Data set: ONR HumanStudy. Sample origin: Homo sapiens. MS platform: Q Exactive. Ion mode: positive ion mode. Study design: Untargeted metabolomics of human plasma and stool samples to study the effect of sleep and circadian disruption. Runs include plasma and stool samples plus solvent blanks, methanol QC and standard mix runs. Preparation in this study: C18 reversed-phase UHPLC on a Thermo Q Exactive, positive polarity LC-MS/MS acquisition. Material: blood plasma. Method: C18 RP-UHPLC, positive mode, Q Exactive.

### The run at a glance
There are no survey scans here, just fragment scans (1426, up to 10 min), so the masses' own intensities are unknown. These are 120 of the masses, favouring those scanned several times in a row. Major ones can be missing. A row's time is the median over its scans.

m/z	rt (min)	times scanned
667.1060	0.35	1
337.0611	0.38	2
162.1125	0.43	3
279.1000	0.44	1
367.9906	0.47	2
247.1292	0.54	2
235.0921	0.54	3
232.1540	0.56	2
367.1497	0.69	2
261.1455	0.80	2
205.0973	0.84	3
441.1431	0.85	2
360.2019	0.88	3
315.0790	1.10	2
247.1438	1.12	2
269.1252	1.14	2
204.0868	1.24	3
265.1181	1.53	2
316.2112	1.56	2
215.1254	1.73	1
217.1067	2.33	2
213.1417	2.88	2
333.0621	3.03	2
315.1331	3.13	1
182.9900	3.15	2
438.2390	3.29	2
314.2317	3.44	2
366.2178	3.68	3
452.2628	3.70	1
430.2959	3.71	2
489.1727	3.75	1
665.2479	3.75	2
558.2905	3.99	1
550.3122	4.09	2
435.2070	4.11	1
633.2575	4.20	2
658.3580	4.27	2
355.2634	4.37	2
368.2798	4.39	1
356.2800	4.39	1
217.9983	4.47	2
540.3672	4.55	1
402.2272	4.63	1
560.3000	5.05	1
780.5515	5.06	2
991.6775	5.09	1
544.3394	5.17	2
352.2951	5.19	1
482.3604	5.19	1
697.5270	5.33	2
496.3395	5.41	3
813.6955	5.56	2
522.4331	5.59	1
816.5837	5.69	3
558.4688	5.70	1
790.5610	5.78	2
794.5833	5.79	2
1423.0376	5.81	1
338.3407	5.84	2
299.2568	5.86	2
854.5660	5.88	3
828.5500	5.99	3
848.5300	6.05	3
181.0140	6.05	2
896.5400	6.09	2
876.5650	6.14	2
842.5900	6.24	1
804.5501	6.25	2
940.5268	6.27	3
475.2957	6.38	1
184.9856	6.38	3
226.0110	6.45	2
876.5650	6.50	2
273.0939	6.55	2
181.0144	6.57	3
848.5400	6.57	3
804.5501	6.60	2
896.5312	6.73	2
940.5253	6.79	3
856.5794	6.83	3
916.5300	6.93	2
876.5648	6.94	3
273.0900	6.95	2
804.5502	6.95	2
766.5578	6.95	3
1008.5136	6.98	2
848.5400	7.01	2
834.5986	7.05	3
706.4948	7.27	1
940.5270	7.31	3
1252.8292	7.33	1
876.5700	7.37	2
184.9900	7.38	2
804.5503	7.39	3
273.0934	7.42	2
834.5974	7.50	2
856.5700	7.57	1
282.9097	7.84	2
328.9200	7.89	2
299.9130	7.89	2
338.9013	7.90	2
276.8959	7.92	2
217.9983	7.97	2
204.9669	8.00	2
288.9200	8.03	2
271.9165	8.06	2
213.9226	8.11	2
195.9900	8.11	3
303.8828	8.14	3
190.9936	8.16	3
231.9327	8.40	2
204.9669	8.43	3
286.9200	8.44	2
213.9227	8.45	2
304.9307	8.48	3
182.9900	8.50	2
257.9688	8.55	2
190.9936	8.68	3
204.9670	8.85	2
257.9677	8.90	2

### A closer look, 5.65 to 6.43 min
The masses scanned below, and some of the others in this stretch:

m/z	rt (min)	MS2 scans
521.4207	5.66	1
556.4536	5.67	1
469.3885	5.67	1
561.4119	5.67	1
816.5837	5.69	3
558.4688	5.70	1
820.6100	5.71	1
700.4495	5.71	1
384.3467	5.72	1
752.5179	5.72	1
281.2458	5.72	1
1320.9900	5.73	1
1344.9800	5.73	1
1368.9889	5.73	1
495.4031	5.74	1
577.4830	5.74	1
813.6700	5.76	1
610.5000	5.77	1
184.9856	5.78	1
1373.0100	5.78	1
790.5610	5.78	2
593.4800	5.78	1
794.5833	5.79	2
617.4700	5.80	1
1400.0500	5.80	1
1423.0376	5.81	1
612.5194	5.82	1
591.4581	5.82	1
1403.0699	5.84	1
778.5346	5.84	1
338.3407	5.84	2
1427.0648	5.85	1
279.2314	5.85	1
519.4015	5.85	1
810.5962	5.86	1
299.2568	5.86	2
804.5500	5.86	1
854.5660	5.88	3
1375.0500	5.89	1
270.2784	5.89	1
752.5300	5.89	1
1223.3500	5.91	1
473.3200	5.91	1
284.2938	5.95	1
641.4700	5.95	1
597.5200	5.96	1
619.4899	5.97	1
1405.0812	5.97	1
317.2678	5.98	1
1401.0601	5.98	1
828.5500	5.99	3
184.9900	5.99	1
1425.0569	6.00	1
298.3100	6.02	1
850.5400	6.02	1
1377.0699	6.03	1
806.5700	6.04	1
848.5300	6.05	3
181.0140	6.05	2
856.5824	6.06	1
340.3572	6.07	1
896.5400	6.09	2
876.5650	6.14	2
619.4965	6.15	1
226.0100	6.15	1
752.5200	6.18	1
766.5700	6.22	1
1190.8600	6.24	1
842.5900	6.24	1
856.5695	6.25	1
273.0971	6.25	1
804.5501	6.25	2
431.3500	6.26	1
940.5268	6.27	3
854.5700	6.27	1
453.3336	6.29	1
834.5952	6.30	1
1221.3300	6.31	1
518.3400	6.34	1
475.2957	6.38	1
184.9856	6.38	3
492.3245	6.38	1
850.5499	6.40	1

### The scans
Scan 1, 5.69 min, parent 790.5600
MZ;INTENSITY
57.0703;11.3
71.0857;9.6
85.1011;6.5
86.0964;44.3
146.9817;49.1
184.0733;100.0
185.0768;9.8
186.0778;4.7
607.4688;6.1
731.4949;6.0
C42H81NO10P+; most likely C42H80NO10P as [M+H]+. No structure assigned. Confidence 0.84. Likely class: Glycerophospholipids. This scan alone may not settle the call.
Peak assignments: 57.0703 C4H9+; 71.0857 C5H11+; 85.1011 C6H13+; 86.0964 C5H12N+; 184.0733 C5H15NO4P+

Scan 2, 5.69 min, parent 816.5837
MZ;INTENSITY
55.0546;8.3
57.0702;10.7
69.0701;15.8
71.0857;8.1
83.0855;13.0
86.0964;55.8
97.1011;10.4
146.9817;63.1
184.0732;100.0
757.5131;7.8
Small ions: 97.1011 C7H13+, 86.0964 C5H12N+, 83.0855 C6H11+, 71.0857 C5H11+, 69.0701 C5H9+, 57.0702 C4H9+, 55.0546 C4H7+. No formula scored well. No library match.

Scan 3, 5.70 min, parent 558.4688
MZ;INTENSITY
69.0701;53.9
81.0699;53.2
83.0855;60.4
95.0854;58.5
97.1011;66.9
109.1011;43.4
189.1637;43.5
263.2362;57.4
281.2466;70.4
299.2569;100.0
C32H64NO6+; most likely C32H60O6 as [M+NH4]+. No structure assigned. Confidence 0.93. Likely class: Fatty Acyls.
Peak assignments: 69.0701 C5H9+; 81.0699 C6H9+; 83.0855 C6H11+; 95.0854 C7H11+; 97.1011 C7H13+; 109.1011 C8H13+; 189.1637 C14H21+; 263.2362 C18H31O+; 281.2466 C18H33O2+; 299.2569 C18H35O3+

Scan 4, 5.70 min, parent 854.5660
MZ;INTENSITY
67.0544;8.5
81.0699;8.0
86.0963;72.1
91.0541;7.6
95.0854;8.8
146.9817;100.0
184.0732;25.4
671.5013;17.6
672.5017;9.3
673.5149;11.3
C48H82NNaO8P+; most likely C48H82NO8P as [M+Na]+. No structure assigned. Confidence 0.89. Likely class: Glycerophospholipids.
Peak assignments: 67.0544 C5H7+; 81.0699 C6H9+; 86.0963 C5H12N+; 91.0541 C7H7+; 95.0854 C7H11+; 146.9817 C2H5NaO4P+

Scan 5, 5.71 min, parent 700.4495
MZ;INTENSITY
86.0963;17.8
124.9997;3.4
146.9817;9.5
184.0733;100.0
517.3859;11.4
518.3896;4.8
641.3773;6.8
Ion formula probably C35H68NNaO9P+. Confidence 0.62.
Peak assignments: 86.0963 C5H12N+; 146.9817 C2H5NaO4P+; 641.3773 C32H59NaO9P+ loss of C3H9N

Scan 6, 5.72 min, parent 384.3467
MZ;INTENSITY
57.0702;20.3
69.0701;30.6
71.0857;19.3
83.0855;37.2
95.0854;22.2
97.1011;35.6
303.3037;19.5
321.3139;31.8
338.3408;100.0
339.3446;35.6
C23H46NO3+; most likely C23H45NO3 as [M+H]+. No structure assigned. Confidence 0.95.
Peak assignments: 57.0702 C4H9+; 69.0701 C5H9+; 71.0857 C5H11+; 83.0855 C6H11+; 95.0854 C7H11+; 97.1011 C7H13+; 303.3037 C22H39+; 321.3139 C22H41O+ loss of CH5NO2; 338.3408 C22H44NO+ loss of CH2O2
Candidates for C23H45NO3 [M+H]+, with the chance of each: 23-amino-23-oxotricosanoic acid, NC(=O)CCCCCCCCCCCCCCCCCCCCCC(=O)O (0.14); other (0.86)

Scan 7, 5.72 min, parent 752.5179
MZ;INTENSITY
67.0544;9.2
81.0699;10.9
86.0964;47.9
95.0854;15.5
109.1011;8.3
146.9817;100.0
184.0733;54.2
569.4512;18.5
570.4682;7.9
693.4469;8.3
C40H76NNaO8P+; most likely C40H76NO8P as [M+Na]+. No structure assigned. Confidence 0.87. Likely class: Glycerophospholipids.
Peak assignments: 67.0544 C5H7+; 81.0699 C6H9+; 86.0964 C5H12N+; 95.0854 C7H11+; 109.1011 C8H13+; 146.9817 C2H5NaO4P+; 693.4469 C37H67NaO8P+ loss of C3H9N

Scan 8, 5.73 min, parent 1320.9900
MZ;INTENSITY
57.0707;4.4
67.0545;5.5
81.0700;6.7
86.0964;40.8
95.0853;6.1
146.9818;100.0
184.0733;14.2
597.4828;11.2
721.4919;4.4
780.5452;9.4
Small ions: 95.0853 C7H11+, 86.0964 C5H12N+, 81.0700 C6H9+, 67.0545 C5H7+. No formula scored well. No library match.

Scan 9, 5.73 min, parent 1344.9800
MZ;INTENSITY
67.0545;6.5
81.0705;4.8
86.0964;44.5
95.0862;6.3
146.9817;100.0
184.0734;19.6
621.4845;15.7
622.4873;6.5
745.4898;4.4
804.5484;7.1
Small ions: 95.0862 C7H11+, 86.0964 C5H12N+, 67.0545 C5H7+. No formula scored well. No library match.

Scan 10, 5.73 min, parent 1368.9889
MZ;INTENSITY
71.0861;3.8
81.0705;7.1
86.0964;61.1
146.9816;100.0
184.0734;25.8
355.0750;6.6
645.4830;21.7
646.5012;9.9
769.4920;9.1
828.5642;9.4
Small ions: 86.0964 C5H12N+, 81.0705 C6H9+. No formula scored well. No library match.

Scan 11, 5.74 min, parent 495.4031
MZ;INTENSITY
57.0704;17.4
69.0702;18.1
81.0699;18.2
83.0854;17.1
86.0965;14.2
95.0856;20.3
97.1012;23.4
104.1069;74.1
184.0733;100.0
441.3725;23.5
Precursor loses 3 H2O to 441.3725. Small ions: 104.1069 C5H14NO+, 97.1012 C7H13+, 95.0856 C7H11+, 86.0965 C5H12N+, 83.0854 C6H11+, 81.0699 C6H9+, 69.0702 C5H9+, 57.0704 C4H9+. Commonly read as 104.1069 (choline), though other structures fit. No formula scored well. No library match.

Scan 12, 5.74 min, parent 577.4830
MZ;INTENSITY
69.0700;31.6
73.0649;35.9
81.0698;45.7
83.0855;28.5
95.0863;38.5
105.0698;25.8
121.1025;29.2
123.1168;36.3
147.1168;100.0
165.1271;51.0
Tentatively the lipid FA 36:3;O4 (C36H66O6, [M+H-H2O]+). This scan alone may not settle the call. Confidence 0.50.
Peak assignments: 69.0700 C5H9+; 73.0649 C4H9O+; 81.0698 C6H9+; 83.0855 C6H11+; 95.0863 C7H11+; 105.0698 C8H9+; 123.1168 C9H15+; 147.1168 C11H15+; 165.1271 C11H17O+

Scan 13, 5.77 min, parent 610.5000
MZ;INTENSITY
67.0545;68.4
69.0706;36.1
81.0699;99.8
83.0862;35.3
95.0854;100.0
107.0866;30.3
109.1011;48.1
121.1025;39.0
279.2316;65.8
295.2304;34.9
Ion formula C36H68NO6+; adduct and structure open. Confidence 0.92.
Peak assignments: 67.0545 C5H7+; 69.0706 C5H9+; 81.0699 C6H9+; 83.0862 C6H11+; 95.0854 C7H11+; 107.0866 C8H11+; 109.1011 C8H13+; 279.2316 C18H31O2+; 295.2304 C21H29N+•

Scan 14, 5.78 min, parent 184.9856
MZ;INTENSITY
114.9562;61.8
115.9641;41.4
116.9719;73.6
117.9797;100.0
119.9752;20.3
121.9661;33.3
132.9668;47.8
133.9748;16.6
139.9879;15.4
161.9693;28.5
Reads as inorganic or metal-containing ion. Confidence 0.80.

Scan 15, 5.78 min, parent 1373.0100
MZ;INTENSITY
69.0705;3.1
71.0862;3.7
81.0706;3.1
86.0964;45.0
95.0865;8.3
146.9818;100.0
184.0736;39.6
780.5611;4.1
Small ions: 95.0865 C7H11+, 86.0964 C5H12N+. No formula scored well. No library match.

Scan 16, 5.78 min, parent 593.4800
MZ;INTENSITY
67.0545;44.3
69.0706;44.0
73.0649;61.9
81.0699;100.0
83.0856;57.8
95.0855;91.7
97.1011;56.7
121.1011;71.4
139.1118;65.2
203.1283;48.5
Ion formula probably C36H65O6+. This scan alone may not settle the call. Confidence 0.71.
Peak assignments: 67.0545 C5H7+; 69.0706 C5H9+; 73.0649 C4H9O+; 81.0699 C6H9+; 83.0856 C6H11+; 95.0855 C7H11+; 97.1011 C7H13+; 121.1011 C9H13+; 139.1118 C9H15O+; 203.1283 C10H19O4+

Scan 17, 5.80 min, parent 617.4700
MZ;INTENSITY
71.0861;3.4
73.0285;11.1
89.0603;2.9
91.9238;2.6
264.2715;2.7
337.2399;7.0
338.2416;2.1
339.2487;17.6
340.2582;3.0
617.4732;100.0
Ion formula probably C36H66NaO6+. Another ion of the same compound would help confirm this. Confidence 0.52.
Peak assignments: 71.0861 C5H11+; 73.0285 C3H5O2+; 339.2487 C18H36NaO4+; 617.4732 C36H66NaO6+ (precursor)

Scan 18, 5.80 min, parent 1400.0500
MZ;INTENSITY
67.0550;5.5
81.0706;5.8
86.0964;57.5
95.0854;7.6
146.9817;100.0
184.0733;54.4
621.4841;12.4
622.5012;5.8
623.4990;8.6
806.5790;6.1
Small ions: 95.0854 C7H11+, 86.0964 C5H12N+, 81.0706 C6H9+, 67.0550 C5H7+. No formula scored well. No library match.

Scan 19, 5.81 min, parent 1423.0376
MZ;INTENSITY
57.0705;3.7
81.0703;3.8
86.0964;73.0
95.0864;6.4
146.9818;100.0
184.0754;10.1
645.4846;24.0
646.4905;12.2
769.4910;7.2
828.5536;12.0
Small ions: 95.0864 C7H11+, 86.0964 C5H12N+. No formula scored well. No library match.

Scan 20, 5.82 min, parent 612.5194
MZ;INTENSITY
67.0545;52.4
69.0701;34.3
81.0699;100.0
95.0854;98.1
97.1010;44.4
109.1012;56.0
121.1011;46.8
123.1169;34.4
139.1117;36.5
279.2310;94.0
Comes out with scan 12, and the two masses fit one molecule, C36H66O6, as [M+H-H2O]+ there and [M+NH4]+ here. Likely the lipid FA 36:3;O4 (C36H66O6, [M+NH4]+). Confidence 0.81.
Peak assignments: 67.0545 C5H7+; 69.0701 C5H9+; 81.0699 C6H9+; 95.0854 C7H11+; 97.1010 C7H13+; 109.1012 C8H13+; 121.1011 C9H13+; 123.1169 C9H15+; 139.1117 C9H15O+; 279.2310 C18H31O2+

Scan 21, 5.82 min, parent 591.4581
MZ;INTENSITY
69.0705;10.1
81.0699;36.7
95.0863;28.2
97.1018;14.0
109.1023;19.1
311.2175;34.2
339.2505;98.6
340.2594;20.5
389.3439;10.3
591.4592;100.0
Ion formula probably C36H63O6+. This scan alone may not settle the call. Confidence 0.52.
Peak assignments: 69.0705 C5H9+; 81.0699 C6H9+; 95.0863 C7H11+; 97.1018 C7H13+; 339.2505 C20H35O4+; 389.3439 C26H45O2+; 591.4592 C36H63O6+ (precursor)

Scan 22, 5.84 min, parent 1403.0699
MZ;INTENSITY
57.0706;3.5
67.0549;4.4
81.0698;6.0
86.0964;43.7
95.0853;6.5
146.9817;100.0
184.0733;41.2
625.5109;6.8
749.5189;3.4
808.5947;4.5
Small ions: 95.0853 C7H11+, 86.0964 C5H12N+, 81.0698 C6H9+. No formula scored well. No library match.

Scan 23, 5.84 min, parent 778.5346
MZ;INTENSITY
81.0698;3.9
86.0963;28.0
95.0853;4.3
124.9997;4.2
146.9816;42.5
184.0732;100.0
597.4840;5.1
Ion formula probably C42H78NNaO8P+. Confidence 0.57. Likely class: Glycerophospholipids.
Peak assignments: 86.0963 C5H12N+; 95.0853 C7H11+; 146.9816 C2H5NaO4P+

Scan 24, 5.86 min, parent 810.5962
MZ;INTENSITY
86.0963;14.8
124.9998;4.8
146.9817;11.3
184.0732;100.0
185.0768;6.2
C46H85NO8P+; most likely C46H84NO8P as [M+H]+. No structure assigned. Confidence 0.94. Likely class: Glycerophospholipids.
Peak assignments: 86.0963 C5H12N+; 124.9998 C2H6O4P+; 184.0732 C5H15NO4P+

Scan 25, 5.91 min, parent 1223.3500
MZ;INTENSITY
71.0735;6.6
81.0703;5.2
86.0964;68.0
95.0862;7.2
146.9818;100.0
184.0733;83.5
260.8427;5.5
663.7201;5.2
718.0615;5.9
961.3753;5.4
Small ions: 95.0862 C7H11+, 86.0964 C5H12N+, 81.0703 C6H9+. No formula scored well. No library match.

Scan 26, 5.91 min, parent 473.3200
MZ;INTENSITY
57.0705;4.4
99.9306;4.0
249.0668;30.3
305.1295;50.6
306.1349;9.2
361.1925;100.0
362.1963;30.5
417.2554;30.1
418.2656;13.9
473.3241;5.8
C29H46O3P+; most likely C29H45O3P as [M+H]+. No structure assigned. Confidence 0.94. Likely class: Benzene and substituted derivatives.
Peak assignments: 57.0705 C4H9+; 249.0668 C13H14O3P+; 305.1295 C17H22O3P+ loss of C12H24; 361.1925 C21H30O3P+ loss of C8H16; 417.2554 C25H38O3P+ loss of C4H8; 418.2656 C25H39O3P+•
Candidates for C29H45O3P [M+H]+, with the chance of each: CC(C)(C)c1ccc(OP(C)(=O)Oc2ccc(C(C)(C)C)cc2C(C)(C)C)c(C(C)(C)C)c1 (0.25); bis(2,4-ditert-butylphenyl) methyl phosphite, COP(Oc1ccc(C(C)(C)C)cc1C(C)(C)C)Oc1ccc(C(C)(C)C)cc1C(C)(C)C (0.14); Cc1cc(C(C)(C)C)c(OP(O)Oc2ccc(C(C)(C)C)cc2C(C)(C)C)c(C(C)(C)C)c1 (0.11); other (0.50)

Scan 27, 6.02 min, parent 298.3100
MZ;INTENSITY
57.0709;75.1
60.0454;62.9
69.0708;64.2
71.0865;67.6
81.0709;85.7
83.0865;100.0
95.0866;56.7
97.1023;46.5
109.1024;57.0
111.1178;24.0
Candidate ion formulas, none certain: C19H40NO+, score 0.81. If right, neutral C19H39NO, [M+H]+. Assuming C19H40NO+: fragments: 111.1178 C8H15+, 95.0866 C7H11+, 83.0865 C6H11+, 81.0709 C6H9+, 71.0865 C5H11+, 69.0708 C5H9+, 60.0454 C2H6NO+, 57.0709 C4H9+. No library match.

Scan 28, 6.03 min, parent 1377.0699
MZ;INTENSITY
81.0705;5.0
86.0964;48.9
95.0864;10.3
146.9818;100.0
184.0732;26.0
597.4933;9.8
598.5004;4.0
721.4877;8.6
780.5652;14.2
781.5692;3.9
Small ions: 95.0864 C7H11+, 86.0964 C5H12N+. No formula scored well. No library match.

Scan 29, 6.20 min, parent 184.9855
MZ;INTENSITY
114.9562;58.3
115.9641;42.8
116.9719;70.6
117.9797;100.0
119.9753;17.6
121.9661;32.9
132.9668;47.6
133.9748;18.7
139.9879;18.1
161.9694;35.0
Reads as inorganic or metal-containing ion. Confidence 0.80.

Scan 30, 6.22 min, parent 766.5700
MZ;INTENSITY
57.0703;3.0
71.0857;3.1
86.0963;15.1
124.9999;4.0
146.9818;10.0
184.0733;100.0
Ion formula probably C44H81NO7P+. Confidence 0.79. Likely class: Glycerophospholipids.
Peak assignments: 86.0963 C5H12N+; 184.0733 C5H15NO4P+

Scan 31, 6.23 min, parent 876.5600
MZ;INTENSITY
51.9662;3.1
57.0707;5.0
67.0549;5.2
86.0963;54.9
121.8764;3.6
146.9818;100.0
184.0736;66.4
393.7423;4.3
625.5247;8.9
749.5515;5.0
Small ions: 86.0963 C5H12N+, 67.0549 C5H7+. No formula scored well. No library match.

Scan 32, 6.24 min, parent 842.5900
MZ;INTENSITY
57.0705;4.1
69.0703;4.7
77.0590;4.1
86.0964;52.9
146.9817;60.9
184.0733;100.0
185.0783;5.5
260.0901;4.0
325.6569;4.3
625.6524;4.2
Tentatively the lipid PC 38:4;O2 (C46H84NO10P, [M+H]+). Confidence 0.56.
Peak assignments: 57.0705 C4H9+; 69.0703 C5H9+; 77.0590 C3H9O2+; 86.0964 C5H12N+; 184.0733 C5H15NO4P+

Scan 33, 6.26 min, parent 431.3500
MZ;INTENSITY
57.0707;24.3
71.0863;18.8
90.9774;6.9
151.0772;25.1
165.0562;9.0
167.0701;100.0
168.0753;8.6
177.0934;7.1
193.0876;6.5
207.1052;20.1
Ion formula probably C28H47O3+. This scan alone may not settle the call. Confidence 0.74.
Peak assignments: 57.0707 C4H9+; 71.0863 C5H11+; 167.0701 C9H11O3+
Candidates for C28H46O3 [M+H]+, with the chance of each: CC(=CCC1=C(O)C(C)=C(C)C(=O)C1=O)CCCC(C)CCCC(C)CCCC(C)C (0.09); CC1=C(C)C2=C(CCC(C)(CCCC(C)CCCC(C)CCCC(C)C)O2)C(=O)C1=O (0.08); other (0.83)

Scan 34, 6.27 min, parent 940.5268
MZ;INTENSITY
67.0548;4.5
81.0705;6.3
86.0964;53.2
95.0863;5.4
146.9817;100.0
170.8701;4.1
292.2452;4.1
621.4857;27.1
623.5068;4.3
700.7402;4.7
Small ions: 95.0863 C7H11+, 86.0964 C5H12N+, 81.0705 C6H9+. Commonly read as 86.0964 (leucine or isoleucine immonium), though other structures fit. No formula scored well. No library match.

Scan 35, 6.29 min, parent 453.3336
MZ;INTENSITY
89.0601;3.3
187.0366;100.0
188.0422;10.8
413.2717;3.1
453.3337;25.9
Ion formula probably C28H46NaO3+. Another ion of the same compound would help confirm this. Confidence 0.76.
Peak assignments: 187.0366 C9H8NaO3+; 453.3337 C28H46NaO3+ (precursor)

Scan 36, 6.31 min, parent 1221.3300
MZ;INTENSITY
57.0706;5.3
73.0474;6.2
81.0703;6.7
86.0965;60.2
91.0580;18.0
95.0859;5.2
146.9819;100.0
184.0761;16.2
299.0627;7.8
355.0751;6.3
Small ions: 95.0859 C7H11+, 86.0965 C5H12N+, 81.0703 C6H9+, 57.0706 C4H9+. No formula scored well. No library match.

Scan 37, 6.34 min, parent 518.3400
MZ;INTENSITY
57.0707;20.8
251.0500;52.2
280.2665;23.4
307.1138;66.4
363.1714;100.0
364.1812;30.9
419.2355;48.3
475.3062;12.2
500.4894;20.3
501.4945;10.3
Ion formula probably C30H49NO4P+. Confidence 0.70.
Peak assignments: 57.0707 C4H9+; 363.1714 C20H28O4P+ loss of C10H21N; 364.1812 C20H29O4P+•; 419.2355 C24H36O4P+ loss of C6H13N

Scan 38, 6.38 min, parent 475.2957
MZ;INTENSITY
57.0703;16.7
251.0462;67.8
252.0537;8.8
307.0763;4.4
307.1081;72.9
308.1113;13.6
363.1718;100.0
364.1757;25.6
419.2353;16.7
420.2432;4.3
C28H44O4P+; most likely C28H43O4P as [M+H]+. No structure assigned. Confidence 0.90. Likely class: Organic phosphoric acids and derivatives.
Peak assignments: 57.0703 C4H9+; 251.0462 C12H12O4P+; 307.1081 C16H20O4P+ loss of C12H24; 363.1718 C20H28O4P+ loss of C8H16; 419.2353 C24H36O4P+ loss of C4H8

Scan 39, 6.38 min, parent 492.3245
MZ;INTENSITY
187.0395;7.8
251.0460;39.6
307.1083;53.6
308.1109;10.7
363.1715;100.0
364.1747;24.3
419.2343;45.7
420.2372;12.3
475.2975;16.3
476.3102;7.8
Elutes with scan 38, and the two masses fit one molecule, C28H43O4P, as [M+H]+ there and [M+NH4]+ here. [M+NH4]+ of C28H43O4P; best candidate, uncertain: bis(2,4-ditert-butylphenyl) hydrogen phosphate, CC(C)(C)c1ccc(OP(=O)(O)Oc2ccc(C(C)(C)C)cc2C(C)(C)C)c(C(C)(C)C)c1. Confidence 0.64. Likely class: Organic phosphoric acids and derivatives.
Peak assignments: 251.0460 C12H12O4P+; 307.1083 C16H20O4P+ loss of C12H27N; 363.1715 C20H28O4P+ loss of C8H19N; 419.2343 C24H36O4P+ loss of C4H11N; 475.2975 C28H44O4P+ loss of NH3
Candidates for C28H43O4P [M+NH4]+, with the chance of each: bis(2,4-ditert-butylphenyl) hydrogen phosphate, CC(C)(C)c1ccc(OP(=O)(O)Oc2ccc(C(C)(C)C)cc2C(C)(C)C)c(C(C)(C)C)c1 (0.64); bis(2,6-ditert-butylphenyl) hydrogen phosphate, CC(C)(C)c1cccc(C(C)(C)C)c1OP(=O)(O)Oc1c(C(C)(C)C)cccc1C(C)(C)C (0.04); bis(3,5-ditert-butylphenyl) hydrogen phosphate, CC(C)(C)c1cc(OP(=O)(O)Oc2cc(C(C)(C)C)cc(C(C)(C)C)c2)cc(C(C)(C)C)c1 (0.03); other (0.29)

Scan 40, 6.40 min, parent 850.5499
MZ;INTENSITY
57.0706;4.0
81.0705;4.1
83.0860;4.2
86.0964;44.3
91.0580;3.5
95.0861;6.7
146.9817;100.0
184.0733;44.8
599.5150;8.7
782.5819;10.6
Small ions: 95.0861 C7H11+, 86.0964 C5H12N+. No formula scored well. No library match.

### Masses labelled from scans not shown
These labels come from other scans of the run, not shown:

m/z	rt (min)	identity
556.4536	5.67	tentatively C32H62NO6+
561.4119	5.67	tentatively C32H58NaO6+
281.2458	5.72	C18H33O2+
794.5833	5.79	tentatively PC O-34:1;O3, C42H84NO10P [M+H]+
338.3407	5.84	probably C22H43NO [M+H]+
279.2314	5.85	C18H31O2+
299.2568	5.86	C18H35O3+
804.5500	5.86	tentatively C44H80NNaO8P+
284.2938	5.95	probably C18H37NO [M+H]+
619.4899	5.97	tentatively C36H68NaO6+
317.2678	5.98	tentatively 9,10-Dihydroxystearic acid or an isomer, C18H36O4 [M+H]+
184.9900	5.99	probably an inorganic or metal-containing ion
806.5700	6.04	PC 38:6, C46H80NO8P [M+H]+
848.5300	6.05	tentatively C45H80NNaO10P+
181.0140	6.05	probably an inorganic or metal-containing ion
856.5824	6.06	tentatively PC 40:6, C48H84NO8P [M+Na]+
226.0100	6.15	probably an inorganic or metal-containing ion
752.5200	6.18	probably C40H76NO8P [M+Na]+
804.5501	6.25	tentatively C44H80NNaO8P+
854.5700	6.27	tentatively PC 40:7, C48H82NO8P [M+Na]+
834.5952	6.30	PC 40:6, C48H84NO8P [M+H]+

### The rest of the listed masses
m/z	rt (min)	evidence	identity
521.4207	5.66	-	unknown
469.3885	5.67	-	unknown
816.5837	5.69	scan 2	unknown
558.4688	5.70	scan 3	probably C32H60O6 [M+NH4]+
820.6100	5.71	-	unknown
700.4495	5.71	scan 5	tentatively C35H68NNaO9P+
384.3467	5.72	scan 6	probably C23H45NO3 [M+H]+
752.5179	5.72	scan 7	probably C40H76NO8P [M+Na]+
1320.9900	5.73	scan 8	unknown
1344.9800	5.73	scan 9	unknown
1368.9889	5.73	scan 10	unknown
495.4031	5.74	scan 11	unknown
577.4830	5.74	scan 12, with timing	probably [M+H-H2O]+ of the molecule that gives 612.5194 (likely FA 36:3;O4)
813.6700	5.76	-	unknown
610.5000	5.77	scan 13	C36H68NO6+
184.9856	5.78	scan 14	probably an inorganic or metal-containing ion
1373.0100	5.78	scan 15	unknown
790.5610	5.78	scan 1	probably C42H80NO10P [M+H]+
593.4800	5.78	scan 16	tentatively C36H65O6+
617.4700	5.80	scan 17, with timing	probably [M+Na]+ of the molecule that gives 612.5194 (likely FA 36:3;O4)
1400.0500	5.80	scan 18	unknown
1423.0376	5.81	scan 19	unknown
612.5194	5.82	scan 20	likely FA 36:3;O4, C36H66O6 [M+NH4]+
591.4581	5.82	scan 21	tentatively C36H63O6+
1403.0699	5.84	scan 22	unknown
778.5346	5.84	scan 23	tentatively C42H78NNaO8P+
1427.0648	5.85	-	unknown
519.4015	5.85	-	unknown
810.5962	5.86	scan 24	probably C46H84NO8P [M+H]+
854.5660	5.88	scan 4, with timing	probably C48H82NO8P [M+Na]+, though it may just be [M+2Na-H]+ of the molecule that gives 810.5962 (C46H84NO8P)
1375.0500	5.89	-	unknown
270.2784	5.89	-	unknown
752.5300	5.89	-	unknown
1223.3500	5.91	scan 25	unknown
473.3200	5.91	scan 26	probably C29H45O3P [M+H]+
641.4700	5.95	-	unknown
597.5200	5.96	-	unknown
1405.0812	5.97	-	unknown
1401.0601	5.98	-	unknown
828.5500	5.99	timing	probably [M+Na]+ of the molecule that gives 806.5700 (PC 38:6)
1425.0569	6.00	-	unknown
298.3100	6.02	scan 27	unknown
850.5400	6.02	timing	probably [M+2Na-H]+ of the molecule that gives 806.5700 (PC 38:6)
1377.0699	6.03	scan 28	unknown
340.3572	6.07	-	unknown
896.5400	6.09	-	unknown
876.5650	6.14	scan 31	unknown
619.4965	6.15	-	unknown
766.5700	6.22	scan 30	tentatively C44H81NO7P+
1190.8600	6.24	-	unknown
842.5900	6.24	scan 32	tentatively PC 38:4;O2, C46H84NO10P [M+H]+
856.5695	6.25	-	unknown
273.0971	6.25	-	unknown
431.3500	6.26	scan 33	tentatively C28H47O3+
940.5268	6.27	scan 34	unknown
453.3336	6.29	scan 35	tentatively C28H46NaO3+
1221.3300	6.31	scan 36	unknown
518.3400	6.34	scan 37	tentatively C30H49NO4P+
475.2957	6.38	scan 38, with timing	probably [M+H]+ of the molecule that gives 492.3245 (C28H43O4P), usually a lab contaminant
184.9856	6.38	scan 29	probably an inorganic or metal-containing ion
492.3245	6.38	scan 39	tentatively bis(2,4-ditert-butylphenyl) hydrogen phosphate, C28H43O4P [M+NH4]+, usually a lab contaminant
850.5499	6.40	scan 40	unknown

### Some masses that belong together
- At 5.82 min, 3 masses probably come from one molecule, likely FA 36:3;O4 (C36H66O6): 612.5194 [M+NH4]+, 617.4700 [M+Na]+ and 577.4830 [M+H-H2O]+.
- At 6.04 min, 3 masses probably come from one molecule, PC 38:6 (C46H80NO8P): 806.5700 [M+H]+, 828.5500 [M+Na]+ and 850.5400 [M+2Na-H]+.
- At 6.38 min, 2 masses probably come from one molecule, tentatively bis(2,4-ditert-butylphenyl) hydrogen phosphate (C28H43O4P), usually a lab contaminant: 492.3245 [M+NH4]+ and 475.2957 [M+H]+.